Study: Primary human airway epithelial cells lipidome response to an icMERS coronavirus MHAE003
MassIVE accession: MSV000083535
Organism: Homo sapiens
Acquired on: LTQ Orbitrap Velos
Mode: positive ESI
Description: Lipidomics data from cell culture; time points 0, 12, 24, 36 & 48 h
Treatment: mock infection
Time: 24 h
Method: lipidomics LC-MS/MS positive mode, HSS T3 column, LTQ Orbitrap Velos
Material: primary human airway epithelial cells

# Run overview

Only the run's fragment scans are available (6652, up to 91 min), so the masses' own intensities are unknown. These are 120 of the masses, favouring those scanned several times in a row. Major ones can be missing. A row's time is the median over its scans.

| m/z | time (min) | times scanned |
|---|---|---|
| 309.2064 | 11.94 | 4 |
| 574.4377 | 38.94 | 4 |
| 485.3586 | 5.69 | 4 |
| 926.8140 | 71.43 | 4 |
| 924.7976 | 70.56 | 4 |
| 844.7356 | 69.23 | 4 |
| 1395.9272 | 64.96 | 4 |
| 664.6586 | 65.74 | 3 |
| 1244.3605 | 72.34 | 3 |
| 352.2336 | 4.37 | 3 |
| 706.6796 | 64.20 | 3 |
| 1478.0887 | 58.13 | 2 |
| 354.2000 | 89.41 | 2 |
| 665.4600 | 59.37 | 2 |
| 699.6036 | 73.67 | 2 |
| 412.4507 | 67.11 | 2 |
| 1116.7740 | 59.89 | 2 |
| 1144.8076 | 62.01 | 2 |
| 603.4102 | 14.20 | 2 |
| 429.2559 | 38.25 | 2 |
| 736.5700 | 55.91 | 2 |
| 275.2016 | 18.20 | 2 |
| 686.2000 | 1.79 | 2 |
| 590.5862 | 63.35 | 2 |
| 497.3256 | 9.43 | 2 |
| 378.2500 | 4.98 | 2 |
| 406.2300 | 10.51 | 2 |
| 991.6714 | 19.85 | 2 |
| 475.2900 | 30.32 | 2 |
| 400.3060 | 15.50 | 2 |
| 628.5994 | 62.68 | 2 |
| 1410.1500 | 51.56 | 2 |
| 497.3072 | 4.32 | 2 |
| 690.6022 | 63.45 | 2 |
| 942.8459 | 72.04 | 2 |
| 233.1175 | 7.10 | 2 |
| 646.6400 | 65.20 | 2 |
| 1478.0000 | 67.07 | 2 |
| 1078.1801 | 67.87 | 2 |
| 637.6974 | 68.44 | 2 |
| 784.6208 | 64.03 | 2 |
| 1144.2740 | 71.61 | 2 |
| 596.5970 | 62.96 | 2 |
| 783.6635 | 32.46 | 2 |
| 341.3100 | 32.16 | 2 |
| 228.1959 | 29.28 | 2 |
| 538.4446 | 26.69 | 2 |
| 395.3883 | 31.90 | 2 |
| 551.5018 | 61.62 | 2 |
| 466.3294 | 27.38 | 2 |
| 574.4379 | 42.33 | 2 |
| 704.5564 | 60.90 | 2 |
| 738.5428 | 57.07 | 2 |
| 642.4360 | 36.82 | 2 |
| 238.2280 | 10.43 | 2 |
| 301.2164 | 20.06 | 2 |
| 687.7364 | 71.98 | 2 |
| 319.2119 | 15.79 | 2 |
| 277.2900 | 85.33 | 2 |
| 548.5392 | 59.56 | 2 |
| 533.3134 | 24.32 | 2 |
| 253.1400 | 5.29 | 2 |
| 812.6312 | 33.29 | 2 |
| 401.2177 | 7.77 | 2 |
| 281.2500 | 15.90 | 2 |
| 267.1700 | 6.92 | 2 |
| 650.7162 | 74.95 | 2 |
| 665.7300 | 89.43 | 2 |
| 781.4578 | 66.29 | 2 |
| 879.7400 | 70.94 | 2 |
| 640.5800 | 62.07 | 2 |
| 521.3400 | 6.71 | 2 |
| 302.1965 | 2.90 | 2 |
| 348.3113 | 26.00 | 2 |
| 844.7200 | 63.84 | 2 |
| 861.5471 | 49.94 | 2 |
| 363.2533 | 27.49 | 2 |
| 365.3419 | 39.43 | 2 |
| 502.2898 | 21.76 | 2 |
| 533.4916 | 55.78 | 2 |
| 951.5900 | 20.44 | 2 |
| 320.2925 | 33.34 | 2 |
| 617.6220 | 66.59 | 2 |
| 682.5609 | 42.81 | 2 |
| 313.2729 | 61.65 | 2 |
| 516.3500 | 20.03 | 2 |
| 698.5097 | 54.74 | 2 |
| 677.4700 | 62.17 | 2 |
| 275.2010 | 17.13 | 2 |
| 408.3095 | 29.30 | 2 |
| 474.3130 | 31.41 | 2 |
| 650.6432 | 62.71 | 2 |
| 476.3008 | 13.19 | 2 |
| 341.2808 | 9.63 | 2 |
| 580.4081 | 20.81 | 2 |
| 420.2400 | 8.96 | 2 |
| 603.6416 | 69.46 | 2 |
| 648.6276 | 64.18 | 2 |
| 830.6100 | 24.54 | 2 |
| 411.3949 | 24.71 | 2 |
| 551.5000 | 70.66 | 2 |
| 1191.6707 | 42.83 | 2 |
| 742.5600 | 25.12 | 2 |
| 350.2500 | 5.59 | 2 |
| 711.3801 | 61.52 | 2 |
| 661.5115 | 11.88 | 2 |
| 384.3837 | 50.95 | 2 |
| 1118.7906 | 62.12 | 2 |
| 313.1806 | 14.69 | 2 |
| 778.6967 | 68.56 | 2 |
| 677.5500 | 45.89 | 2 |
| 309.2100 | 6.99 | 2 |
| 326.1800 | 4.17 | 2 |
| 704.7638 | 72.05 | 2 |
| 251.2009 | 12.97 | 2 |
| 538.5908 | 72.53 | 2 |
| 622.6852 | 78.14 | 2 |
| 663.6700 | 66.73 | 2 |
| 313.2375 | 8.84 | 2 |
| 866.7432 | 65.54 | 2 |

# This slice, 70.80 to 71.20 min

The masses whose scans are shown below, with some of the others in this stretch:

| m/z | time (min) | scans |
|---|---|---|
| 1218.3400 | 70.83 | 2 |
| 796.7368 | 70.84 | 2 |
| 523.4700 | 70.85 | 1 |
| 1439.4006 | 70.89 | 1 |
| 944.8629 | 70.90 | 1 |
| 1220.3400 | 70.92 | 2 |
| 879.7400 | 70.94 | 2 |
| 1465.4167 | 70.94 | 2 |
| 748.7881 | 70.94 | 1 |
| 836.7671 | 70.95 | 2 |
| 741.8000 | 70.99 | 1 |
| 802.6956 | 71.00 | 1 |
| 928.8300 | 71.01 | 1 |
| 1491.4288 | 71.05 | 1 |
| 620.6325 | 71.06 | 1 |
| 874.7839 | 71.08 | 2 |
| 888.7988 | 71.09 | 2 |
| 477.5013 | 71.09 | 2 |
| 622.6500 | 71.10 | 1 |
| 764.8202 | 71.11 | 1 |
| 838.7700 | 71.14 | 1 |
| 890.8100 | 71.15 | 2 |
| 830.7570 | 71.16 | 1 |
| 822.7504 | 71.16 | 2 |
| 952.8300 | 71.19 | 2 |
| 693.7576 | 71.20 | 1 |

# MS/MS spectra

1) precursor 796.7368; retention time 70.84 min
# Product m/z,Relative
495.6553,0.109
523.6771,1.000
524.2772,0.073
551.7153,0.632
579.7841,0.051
Composition C49H98NO6+; not identified further. This scan alone may not settle the call.

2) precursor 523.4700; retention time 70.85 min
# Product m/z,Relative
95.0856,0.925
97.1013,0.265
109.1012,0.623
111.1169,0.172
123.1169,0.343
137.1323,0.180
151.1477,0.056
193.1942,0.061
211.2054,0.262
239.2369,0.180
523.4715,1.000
Best ion formula, uncertain: C33H63O4+.
Peaks:
  523.4715: C33H63O4+ precursor
  239.2369: C16H31O+
  211.2054: C14H27O+
  193.1942: C14H25+
  151.1477: C11H19+
  137.1323: C10H17+
  123.1169: C9H15+
  111.1169: C8H15+
  109.1012: C8H13+
  97.1013: C7H13+
  95.0856: C7H11+

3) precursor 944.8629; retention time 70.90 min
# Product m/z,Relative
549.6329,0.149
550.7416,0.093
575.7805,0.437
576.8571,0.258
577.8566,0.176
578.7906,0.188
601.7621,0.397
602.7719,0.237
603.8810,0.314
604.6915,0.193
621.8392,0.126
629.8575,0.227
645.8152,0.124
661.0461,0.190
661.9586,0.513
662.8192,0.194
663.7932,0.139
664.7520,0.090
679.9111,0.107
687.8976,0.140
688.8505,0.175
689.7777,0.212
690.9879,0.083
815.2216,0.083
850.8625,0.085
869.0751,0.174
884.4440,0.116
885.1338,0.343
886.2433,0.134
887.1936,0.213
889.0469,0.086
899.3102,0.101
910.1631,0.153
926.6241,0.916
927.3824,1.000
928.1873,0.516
Best ion formula, uncertain: C60H114NO6+.

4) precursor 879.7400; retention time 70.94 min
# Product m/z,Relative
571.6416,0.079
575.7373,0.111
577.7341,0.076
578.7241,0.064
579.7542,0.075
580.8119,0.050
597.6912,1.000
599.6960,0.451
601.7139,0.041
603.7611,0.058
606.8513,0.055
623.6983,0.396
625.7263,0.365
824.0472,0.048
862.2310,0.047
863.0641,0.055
Composition C55H100NaO6+; not identified further. This scan alone may not settle the call.

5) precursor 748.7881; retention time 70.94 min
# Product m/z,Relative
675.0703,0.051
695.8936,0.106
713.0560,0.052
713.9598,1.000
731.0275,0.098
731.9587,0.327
Best ion formula, uncertain: C50H102NO2+. This scan alone may not settle the call. Much of the strong signal is not assigned to this ion.

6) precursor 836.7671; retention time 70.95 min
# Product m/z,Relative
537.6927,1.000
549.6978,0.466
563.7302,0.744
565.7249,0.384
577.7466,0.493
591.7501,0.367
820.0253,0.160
Composition C52H102NO6+; not identified further. This scan alone may not settle the call.

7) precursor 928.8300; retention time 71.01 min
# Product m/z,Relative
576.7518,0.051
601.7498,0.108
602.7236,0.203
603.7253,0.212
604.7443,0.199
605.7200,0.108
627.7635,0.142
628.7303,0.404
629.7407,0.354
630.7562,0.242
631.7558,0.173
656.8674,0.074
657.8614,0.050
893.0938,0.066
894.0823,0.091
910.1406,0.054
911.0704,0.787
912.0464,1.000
Best ion formula, uncertain: C59H110NO6+.

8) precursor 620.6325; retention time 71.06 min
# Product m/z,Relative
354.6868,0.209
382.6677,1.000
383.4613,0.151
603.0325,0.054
Best ion formula, uncertain: C41H82NO2+. This scan alone may not settle the call.

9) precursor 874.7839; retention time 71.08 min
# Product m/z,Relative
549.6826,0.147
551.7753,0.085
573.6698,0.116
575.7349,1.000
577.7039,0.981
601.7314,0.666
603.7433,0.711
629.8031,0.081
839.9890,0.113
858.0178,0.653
Best ion formula, uncertain: C55H104NO6+.

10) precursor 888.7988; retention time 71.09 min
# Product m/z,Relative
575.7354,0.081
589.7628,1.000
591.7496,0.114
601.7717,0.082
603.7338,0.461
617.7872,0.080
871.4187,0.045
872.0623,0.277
Best ion formula, uncertain: C56H106NO6+.

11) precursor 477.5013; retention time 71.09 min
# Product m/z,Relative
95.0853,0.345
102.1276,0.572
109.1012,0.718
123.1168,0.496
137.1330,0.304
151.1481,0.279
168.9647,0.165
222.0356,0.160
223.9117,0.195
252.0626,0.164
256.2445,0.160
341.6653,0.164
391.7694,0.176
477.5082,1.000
By mass alone: 151.1481 C11H19+, 137.1330 C10H17+, 123.1168 C9H15+, 109.1012 C8H13+, 102.1276 C6H16N+, 95.0853 C7H11+.

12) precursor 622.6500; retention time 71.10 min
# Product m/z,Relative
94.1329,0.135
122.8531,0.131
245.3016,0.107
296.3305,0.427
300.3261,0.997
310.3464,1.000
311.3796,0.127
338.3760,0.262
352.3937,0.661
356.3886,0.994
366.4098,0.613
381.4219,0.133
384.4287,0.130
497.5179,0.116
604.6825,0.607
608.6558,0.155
C41H84NO2+; most likely C41H83NO2 as [M+H]+. No structure assigned. Estimated probability 0.83.
Peaks:
  366.4098: C25H52N+
  356.3886: C23H50NO+
  352.3937: C24H50N+
  338.3760: C23H48N+
  310.3464: C21H44N+
  300.3261: C19H42NO+
  296.3305: C20H42N+

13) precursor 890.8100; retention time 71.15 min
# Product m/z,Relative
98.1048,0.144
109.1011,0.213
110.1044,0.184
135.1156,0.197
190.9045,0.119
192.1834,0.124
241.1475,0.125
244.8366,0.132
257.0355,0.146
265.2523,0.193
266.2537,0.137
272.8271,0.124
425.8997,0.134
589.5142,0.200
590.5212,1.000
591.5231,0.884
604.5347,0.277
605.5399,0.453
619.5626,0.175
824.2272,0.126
Best ion formula, uncertain: C56H106NO6+. The selected precursor is its M+2 isotope peak.

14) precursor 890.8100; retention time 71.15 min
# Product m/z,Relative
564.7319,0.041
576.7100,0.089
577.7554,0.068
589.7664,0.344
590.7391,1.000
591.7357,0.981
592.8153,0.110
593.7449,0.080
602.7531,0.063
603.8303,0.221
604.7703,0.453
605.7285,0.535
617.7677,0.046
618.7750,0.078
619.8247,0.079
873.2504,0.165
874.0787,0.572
Best ion formula, uncertain: C56H106NO6+. The selected precursor is its M+2 isotope peak.

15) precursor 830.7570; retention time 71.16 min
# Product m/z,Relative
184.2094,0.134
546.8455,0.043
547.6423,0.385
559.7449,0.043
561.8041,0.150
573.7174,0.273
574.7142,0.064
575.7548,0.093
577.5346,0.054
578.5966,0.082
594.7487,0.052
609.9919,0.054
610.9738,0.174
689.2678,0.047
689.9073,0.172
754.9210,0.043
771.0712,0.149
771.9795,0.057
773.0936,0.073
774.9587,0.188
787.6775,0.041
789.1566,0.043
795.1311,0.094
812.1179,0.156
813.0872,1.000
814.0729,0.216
Best ion formula, uncertain: C53H100NO5+. This scan alone may not settle the call.

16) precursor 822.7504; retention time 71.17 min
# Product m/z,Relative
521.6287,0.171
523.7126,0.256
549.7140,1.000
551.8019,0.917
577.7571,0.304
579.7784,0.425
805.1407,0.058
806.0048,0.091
Composition C51H100NO6+; not identified further. This scan alone may not settle the call.

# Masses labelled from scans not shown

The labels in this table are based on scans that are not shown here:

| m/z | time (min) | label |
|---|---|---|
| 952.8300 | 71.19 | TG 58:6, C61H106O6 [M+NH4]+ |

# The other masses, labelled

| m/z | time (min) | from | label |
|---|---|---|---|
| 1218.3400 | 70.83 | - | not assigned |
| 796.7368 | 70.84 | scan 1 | probably C49H98NO6+ |
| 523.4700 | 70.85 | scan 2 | tentatively C33H63O4+ |
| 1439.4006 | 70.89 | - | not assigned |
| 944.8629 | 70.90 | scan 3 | tentatively C60H114NO6+ |
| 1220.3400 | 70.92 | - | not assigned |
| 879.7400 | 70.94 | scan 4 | probably C55H100NaO6+ |
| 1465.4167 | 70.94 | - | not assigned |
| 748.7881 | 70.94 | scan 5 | tentatively C50H102NO2+ (the spectrum may be mixed) |
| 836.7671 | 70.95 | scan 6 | probably C52H102NO6+ |
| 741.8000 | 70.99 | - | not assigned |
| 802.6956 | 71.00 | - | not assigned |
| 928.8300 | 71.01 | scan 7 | tentatively C59H110NO6+ |
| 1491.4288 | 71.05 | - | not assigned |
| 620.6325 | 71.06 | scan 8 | tentatively C41H82NO2+ |
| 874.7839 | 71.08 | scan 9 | tentatively C55H104NO6+ |
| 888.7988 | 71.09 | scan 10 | tentatively C56H106NO6+ |
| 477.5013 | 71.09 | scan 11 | not assigned |
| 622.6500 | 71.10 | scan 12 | probably C41H83NO2 [M+H]+ |
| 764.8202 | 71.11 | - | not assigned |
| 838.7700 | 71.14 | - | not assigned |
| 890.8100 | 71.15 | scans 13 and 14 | perhaps an isotope peak of C56H106NO6+ |
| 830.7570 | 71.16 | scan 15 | tentatively C53H100NO5+ |
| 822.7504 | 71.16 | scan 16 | probably C51H100NO6+ |
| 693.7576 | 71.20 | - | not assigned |